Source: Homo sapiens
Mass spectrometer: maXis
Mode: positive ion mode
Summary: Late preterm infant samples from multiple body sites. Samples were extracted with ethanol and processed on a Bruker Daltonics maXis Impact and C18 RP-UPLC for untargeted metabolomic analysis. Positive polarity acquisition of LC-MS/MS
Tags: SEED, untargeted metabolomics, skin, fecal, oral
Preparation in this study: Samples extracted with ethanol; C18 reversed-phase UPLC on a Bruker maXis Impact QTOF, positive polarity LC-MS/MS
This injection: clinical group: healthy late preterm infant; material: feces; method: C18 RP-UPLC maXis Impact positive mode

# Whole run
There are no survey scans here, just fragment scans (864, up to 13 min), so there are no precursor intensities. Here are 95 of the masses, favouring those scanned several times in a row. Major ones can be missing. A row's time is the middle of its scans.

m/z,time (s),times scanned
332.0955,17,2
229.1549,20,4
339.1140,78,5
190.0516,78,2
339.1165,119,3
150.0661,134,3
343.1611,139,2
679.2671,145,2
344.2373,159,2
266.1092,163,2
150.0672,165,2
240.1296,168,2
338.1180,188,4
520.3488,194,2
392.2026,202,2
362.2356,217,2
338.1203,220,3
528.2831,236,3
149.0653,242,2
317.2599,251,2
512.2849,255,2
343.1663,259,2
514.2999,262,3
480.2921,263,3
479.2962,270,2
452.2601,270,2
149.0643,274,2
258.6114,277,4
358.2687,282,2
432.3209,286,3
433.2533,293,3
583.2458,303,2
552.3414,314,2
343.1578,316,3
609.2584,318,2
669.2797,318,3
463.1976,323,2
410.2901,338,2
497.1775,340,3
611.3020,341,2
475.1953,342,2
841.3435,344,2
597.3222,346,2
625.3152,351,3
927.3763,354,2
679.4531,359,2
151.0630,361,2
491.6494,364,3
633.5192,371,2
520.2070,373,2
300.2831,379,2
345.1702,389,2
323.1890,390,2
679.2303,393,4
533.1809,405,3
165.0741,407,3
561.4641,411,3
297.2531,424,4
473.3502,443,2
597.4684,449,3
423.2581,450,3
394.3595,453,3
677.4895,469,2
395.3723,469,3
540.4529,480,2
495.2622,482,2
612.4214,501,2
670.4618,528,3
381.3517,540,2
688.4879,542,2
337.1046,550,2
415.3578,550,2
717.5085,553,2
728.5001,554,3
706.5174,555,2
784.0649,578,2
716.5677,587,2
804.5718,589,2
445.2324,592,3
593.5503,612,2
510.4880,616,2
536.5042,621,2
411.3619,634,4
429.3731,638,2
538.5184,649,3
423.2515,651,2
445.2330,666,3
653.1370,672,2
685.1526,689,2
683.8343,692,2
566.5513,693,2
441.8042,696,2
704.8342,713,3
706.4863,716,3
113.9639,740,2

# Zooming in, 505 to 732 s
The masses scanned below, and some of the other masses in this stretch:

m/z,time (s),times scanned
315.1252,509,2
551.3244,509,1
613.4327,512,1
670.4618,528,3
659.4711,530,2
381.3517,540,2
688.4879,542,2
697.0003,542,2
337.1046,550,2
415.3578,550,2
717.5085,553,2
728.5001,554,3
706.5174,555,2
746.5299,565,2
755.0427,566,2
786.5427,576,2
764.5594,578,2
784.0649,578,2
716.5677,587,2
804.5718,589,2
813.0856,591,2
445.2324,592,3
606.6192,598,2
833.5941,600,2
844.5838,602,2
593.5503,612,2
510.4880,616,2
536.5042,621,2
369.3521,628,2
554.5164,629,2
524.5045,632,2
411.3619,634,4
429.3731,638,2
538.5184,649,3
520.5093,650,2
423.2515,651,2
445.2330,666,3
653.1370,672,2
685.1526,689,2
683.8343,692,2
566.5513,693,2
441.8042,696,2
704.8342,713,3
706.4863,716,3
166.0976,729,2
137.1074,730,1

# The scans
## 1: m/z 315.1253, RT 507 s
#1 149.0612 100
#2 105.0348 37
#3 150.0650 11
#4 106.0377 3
Likely Diethylene glycol dibenzoate, O=C(OCCOCCOC(=O)c1ccccc1)c1ccccc1 or a close isomer (C18H18O5, [M+H]+). Confidence 0.89.
Peaks: 105.0348 = C7H5O+; 149.0612 = C9H9O2+ loss of C9H10O3
Candidates for C18H18O5 [M+H]+, with the chance of each: Diethylene glycol dibenzoate, O=C(OCCOCCOC(=O)c1ccccc1)c1ccccc1: 0.45; other: 0.55

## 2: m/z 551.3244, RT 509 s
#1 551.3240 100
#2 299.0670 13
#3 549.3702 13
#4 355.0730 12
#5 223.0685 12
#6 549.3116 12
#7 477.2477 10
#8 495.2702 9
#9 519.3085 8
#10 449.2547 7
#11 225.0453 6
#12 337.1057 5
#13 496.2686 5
Ion formula probably C33H44FN2O4+. This scan alone may not settle the call. Confidence 0.72.
Peaks: 223.0685 = C14H8FN2+; 299.0670 = C20H11O3+; 449.2547 = C31H33N2O+; 477.2477 = C30H34FO4+ loss of C3H10N2; 495.2702 = C29H36FN2O4+ loss of C4H8; 551.3240 = C33H44FN2O4+ precursor
Candidates for C33H43FN2O4 [M+H]+, with the chance of each: Cc1nc2c(cc(C3CCC(C)(C)CC3)n2C)c(-c2cc(F)c3c(c2C)CCCO3)c1C(OC(C)(C)C)C(=O)O: 0.27; other: 0.73

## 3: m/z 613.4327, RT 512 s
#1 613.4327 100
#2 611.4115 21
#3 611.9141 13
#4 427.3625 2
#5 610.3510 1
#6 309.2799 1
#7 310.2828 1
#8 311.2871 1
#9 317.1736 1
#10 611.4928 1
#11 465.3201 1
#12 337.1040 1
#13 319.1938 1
Ion formula probably C32H62NaO9+. Another ion of the same compound would help confirm this.

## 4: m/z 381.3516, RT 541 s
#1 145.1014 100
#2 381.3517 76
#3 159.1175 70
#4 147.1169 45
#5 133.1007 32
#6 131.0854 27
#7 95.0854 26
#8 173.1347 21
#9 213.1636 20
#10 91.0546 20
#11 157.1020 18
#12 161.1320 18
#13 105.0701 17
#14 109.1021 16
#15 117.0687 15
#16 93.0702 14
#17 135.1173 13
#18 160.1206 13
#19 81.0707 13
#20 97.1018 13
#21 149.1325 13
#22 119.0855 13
The ion is C28H45+. Confidence 0.97. Likely class: Steroids and steroid derivatives.
Peaks: 81.0707 = C6H9+; 91.0546 = C7H7+; 93.0702 = C7H9+; 95.0854 = C7H11+; 97.1018 = C7H13+; 105.0701 = C8H9+; 109.1021 = C8H13+; 117.0687 = C9H9+; 119.0855 = C9H11+; 131.0854 = C10H11+; 133.1007 = C10H13+; 135.1173 = C10H15+; 145.1014 = C11H13+; 147.1169 = C11H15+; 149.1325 = C11H17+; 157.1020 = C12H13+; 159.1175 = C12H15+; 161.1320 = C12H17+; 173.1347 = C13H17+; 213.1636 = C16H21+ loss of C12H24; 381.3517 = C28H45+ precursor

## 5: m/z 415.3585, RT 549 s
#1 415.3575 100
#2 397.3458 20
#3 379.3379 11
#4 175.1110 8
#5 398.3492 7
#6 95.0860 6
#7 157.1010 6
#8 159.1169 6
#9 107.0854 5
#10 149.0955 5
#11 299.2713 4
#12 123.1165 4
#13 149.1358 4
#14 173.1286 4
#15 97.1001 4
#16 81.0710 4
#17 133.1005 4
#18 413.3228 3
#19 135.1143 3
The ion is C28H47O2+. Confidence 0.97.
Peaks: 81.0710 = C6H9+; 95.0860 = C7H11+; 97.1001 = C7H13+; 107.0854 = C8H11+; 123.1165 = C9H15+; 133.1005 = C10H13+; 149.0955 = C10H13O+; 157.1010 = C12H13+; 159.1169 = C12H15+; 175.1110 = C12H15O+; 299.2713 = C22H35+ loss of C6H12O2; 379.3379 = C28H43+ loss of 2 H2O; 397.3458 = C28H45O+ loss of H2O; 415.3575 = C28H47O2+ precursor

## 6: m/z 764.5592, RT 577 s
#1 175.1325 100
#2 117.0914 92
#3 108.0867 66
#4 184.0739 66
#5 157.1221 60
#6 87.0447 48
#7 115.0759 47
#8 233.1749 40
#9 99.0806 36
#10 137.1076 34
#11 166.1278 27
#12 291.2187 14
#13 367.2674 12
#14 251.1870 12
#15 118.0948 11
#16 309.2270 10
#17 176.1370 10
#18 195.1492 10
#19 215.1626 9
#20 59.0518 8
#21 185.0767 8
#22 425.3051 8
Lipid: PC O-36:6 (C44H78NO7P, [M+H]+). Only the total of carbons and double bonds is known.
Peaks: 87.0447 = C4H7O2+; 99.0806 = C6H11O+; 115.0759 = C6H11O2+; 117.0914 = C6H13O2+; 157.1221 = C9H17O2+; 175.1325 = C9H19O3+; 215.1626 = C12H23O3+; 233.1749 = C12H25O4+

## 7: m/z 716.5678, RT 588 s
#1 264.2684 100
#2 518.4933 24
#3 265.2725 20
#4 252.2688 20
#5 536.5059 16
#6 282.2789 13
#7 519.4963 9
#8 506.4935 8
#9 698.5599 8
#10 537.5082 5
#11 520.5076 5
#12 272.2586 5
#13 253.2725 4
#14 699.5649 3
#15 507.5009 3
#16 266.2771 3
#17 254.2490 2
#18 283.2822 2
Likely formula C40H77NO9 ([M+H]+, ion C40H78NO9+). Confidence 1.00. Likely class: Sphingolipids.
Peaks: 252.2688 = C17H34N+; 264.2684 = C18H34N+; 272.2586 = C16H34NO2+; 282.2789 = C18H36NO+; 506.4935 = C33H64NO2+; 518.4933 = C34H64NO2+ loss of C6H14O7; 520.5076 = C34H66NO2+ loss of C6H12O7; 536.5059 = C34H66NO3+ loss of C6H12O6; 698.5599 = C40H76NO8+ loss of H2O

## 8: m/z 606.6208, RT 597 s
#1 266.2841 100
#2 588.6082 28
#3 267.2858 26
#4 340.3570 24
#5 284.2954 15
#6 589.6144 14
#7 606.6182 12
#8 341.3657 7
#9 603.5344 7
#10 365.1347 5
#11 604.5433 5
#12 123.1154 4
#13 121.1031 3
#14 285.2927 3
Likely formula C40H79NO2 ([M+H]+, ion C40H80NO2+). Confidence 0.88.
Peaks: 123.1154 = C9H15+; 266.2841 = C18H36N+; 284.2954 = C18H38NO+; 340.3570 = C22H46NO+; 588.6082 = C40H78NO+ loss of H2O; 606.6182 = C40H80NO2+ precursor

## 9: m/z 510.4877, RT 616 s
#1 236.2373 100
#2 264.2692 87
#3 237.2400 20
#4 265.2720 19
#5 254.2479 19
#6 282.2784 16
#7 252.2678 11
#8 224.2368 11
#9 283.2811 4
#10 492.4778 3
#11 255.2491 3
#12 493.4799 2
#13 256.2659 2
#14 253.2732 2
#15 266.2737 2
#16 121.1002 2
ceramide; Cer 32:1;O2; C32H63NO3; [M+H]+.
Peaks: 224.2368 = C15H30N+; 236.2373 = C16H30N+; 252.2678 = C17H34N+; 254.2479 = C16H32NO+; 264.2692 = C18H34N+; 282.2784 = C18H36NO+

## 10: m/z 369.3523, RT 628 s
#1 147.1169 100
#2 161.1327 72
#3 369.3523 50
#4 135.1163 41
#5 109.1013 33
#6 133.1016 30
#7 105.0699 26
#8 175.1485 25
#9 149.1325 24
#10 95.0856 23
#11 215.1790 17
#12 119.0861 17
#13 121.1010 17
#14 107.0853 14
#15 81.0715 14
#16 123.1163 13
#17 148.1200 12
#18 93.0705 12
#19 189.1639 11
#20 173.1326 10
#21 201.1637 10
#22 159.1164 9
The ion is C27H45+. Confidence 1.00. Likely class: Steroids and steroid derivatives.
Peaks: 81.0715 = C6H9+; 93.0705 = C7H9+; 95.0856 = C7H11+; 105.0699 = C8H9+; 107.0853 = C8H11+; 109.1013 = C8H13+; 119.0861 = C9H11+; 121.1010 = C9H13+; 123.1163 = C9H15+; 133.1016 = C10H13+; 135.1163 = C10H15+; 147.1169 = C11H15+; 149.1325 = C11H17+; 159.1164 = C12H15+; 161.1327 = C12H17+; 173.1326 = C13H17+ loss of C14H28; 175.1485 = C13H19+ loss of C14H26; 189.1639 = C14H21+ loss of C13H24; 201.1637 = C15H21+ loss of C12H24; 215.1790 = C16H23+ loss of C11H22; 369.3523 = C27H45+ precursor

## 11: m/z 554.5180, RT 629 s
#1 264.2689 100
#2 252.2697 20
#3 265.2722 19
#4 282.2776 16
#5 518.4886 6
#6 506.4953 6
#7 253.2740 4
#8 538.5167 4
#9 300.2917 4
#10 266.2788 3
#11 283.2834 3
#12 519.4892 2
Likely formula C34H67NO4 ([M+H]+, ion C34H68NO4+). Confidence 1.00. Likely class: Sphingolipids.
Peaks: 252.2697 = C17H34N+; 264.2689 = C18H34N+; 282.2776 = C18H36NO+; 506.4953 = C33H64NO2+ loss of CH4O2; 518.4886 = C34H64NO2+ loss of 2 H2O

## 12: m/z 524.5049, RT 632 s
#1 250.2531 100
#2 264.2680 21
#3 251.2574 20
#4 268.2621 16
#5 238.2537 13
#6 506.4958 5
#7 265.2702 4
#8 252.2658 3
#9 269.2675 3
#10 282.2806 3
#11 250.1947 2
Likely formula C33H65NO3 ([M+H]+, ion C33H66NO3+). Confidence 1.00. Likely class: Sphingolipids.
Peaks: 238.2537 = C16H32N+; 250.2531 = C17H32N+; 264.2680 = C18H34N+; 268.2621 = C17H34NO+; 506.4958 = C33H64NO2+ loss of H2O

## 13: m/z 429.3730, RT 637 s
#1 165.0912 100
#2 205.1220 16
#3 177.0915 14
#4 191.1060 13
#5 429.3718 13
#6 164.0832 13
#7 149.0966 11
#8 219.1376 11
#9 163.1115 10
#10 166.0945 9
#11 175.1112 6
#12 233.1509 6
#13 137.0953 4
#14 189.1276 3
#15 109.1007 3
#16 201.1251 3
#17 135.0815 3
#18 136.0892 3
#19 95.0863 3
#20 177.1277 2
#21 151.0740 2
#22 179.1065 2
The ion is C29H49O2+. Confidence 0.99. Likely class: Prenol lipids.
Peaks: 149.0966 = C10H13O+; 163.1115 = C11H15O+; 165.0912 = C10H13O2+; 175.1112 = C12H15O+; 177.0915 = C11H13O2+; 191.1060 = C12H15O2+; 205.1220 = C13H17O2+; 219.1376 = C14H19O2+; 429.3718 = C29H49O2+ precursor
Candidates, with the chance of each: Cc1c(C)c2c(c(C)c1O)C=CC(C)(CCCC(C)CCCC(C)CCCC(C)C)O2 as [M+H]+: 0.12; Tocopherylquinone, CC1=C(C)C(=O)C(CCC(C)(O)CCCC(C)CCCC(C)CCCC(C)C)=C(C)C1=O as [M+H-H2O]+: 0.09; Cc1c(C)c2c(c(C)c1O)CCC(C)(CCCC(C)CCCC(C)CCCC(C)(C)O)O2 as [M+H-H2O]+: 0.04; 13-hydroxy-alpha-tocopherol, Cc1c(C)c2c(c(C)c1O)CCC(C)(CCCC(C)CCCC(C)CCCC(C)CO)O2 as [M+H-H2O]+: 0.03; other: 0.72

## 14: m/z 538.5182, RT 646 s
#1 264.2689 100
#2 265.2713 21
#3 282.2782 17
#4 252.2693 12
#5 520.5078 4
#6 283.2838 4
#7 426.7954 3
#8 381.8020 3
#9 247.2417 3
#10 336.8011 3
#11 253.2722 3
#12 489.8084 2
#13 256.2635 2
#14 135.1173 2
Fragments are those of a ceramide. Mass fits Cer 18:1;O2/16:0, C34H67NO3, as [M+H]+.
Peaks: 252.2693 = C17H34N+; 264.2689 = C18H34N+; 282.2782 = C18H36NO+; 520.5078 = C34H66NO2+ loss of H2O

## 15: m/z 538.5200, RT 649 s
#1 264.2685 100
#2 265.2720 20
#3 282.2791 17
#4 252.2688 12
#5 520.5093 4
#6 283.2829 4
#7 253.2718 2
[M+H]+ of Cer 18:1;O2/16:0, C34H67NO3 (rule-based lipid annotation).
Peaks: 252.2688 = C17H34N+; 264.2685 = C18H34N+; 282.2791 = C18H36NO+

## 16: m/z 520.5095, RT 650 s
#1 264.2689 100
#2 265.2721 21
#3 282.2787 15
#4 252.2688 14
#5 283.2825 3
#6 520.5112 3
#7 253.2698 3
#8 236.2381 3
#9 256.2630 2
Appears at about the same time as scan 14, and together they fit one molecule, C34H67NO3, as [M+H]+ there and [M+H-H2O]+ here. Fragments are those of a ceramide. Mass fits Cer 18:1;O2/16:0, C34H67NO3, as [M+H-H2O]+.
Peaks: 252.2688 = C17H34N+; 264.2689 = C18H34N+; 282.2787 = C18H36NO+; 520.5112 = C34H66NO2+ precursor

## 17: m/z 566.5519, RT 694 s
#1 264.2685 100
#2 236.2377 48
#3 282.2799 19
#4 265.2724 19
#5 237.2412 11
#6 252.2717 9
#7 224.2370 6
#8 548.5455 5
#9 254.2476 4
Level 3: Cer 36:1;O2 | C36H71NO3 | [M+H]+. Sum composition; the individual chains are not resolved.
Peaks: 224.2370 = C15H30N+; 236.2377 = C16H30N+; 252.2717 = C17H34N+; 254.2476 = C16H32NO+; 264.2685 = C18H34N+; 282.2799 = C18H36NO+; 548.5455 = C36H70NO2+ loss of H2O

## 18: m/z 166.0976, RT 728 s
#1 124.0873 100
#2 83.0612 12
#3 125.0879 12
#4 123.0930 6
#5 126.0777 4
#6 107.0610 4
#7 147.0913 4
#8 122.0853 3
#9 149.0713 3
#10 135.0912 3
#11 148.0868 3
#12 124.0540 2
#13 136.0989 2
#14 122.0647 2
Likely formula C8H11N3O ([M+H]+, ion C8H12N3O+). Confidence 0.95. Likely class: Organonitrogen compounds.
Peaks: 83.0612 = C4H7N2+ loss of C4H5NO; 107.0610 = C6H7N2+ loss of C2H5NO; 123.0930 = C7H11N2+ loss of HNCO; 124.0873 = C6H10N3+ loss of C2H2O
Candidates for C8H11N3O [M+H]+, with the chance of each: N-(4,6-dimethylpyrimidin-2-yl)acetamide, CC(=O)Nc1nc(C)cc(C)n1: 0.05; N-(2,5-dimethylpyrimidin-4-yl)acetamide, CC(=O)Nc1nc(C)ncc1C (in silico): 0.05; other: 0.90

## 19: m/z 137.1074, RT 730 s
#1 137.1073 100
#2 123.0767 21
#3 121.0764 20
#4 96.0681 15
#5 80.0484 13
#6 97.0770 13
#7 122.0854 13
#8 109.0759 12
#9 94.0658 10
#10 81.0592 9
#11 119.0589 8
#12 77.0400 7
The ion is C8H13N2+. Confidence 1.00.
Peaks: 77.0400 = C6H5+ loss of C2H8N2; 80.0484 = C5H6N+ loss of C3H7N; 94.0658 = C6H8N+ loss of C2H5N; 97.0770 = C5H9N2+ loss of C3H4; 109.0759 = C6H9N2+ loss of C2H4; 121.0764 = C7H9N2+ loss of CH4; 137.1073 = C8H13N2+ precursor

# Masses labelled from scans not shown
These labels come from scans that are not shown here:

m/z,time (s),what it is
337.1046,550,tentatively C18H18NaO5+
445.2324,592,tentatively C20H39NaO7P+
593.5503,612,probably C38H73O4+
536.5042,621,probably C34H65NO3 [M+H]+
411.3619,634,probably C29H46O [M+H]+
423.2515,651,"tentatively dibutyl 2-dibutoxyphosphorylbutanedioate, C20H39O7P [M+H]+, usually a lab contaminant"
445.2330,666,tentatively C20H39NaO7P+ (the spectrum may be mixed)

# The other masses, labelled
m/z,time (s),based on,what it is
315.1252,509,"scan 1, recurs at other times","likely Diethylene glycol dibenzoate or an isomer, C18H18O5 [M+H]+, usually a lab contaminant (perhaps background, or a peak's tail)"
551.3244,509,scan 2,tentatively C33H44FN2O4+
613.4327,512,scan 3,tentatively C32H62NaO9+
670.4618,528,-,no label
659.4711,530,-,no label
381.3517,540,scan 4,C28H45+
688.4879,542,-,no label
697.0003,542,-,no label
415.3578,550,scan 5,C28H47O2+
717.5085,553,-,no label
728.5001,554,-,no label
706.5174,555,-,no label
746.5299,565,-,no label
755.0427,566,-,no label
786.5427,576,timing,probably [M+Na]+ of the molecule that gives 764.5594 (PC O-36:6)
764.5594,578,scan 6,"PC O-36:6, C44H78NO7P [M+H]+"
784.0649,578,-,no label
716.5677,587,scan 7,probably C40H77NO9 [M+H]+
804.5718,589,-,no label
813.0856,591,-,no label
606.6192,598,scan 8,probably C40H79NO2 [M+H]+
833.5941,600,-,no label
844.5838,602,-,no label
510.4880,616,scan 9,"Cer 32:1;O2, C32H63NO3 [M+H]+"
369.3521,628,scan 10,C27H45+
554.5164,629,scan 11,probably C34H67NO4 [M+H]+
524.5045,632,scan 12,probably C33H65NO3 [M+H]+
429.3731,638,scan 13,C29H49O2+
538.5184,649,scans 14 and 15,"Cer 18:1;O2/16:0, C34H67NO3 [M+H]+"
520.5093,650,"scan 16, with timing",probably [M+H-H2O]+ of the molecule that gives 538.5184 (Cer 18:1;O2/16:0)
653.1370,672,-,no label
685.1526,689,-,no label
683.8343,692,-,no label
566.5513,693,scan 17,"Cer 36:1;O2, C36H71NO3 [M+H]+"
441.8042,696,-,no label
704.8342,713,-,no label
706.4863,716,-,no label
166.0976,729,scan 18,probably C8H11N3O [M+H]+
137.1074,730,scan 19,C8H13N2+

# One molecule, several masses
- At 578 s, 2 masses probably come from one molecule, PC O-36:6 (C44H78NO7P): 764.5594 [M+H]+ and 786.5427 [M+Na]+.
- At 649 s, 2 masses probably come from one molecule, Cer 18:1;O2/16:0 (C34H67NO3): 538.5184 [M+H]+ and 520.5093 [M+H-H2O]+.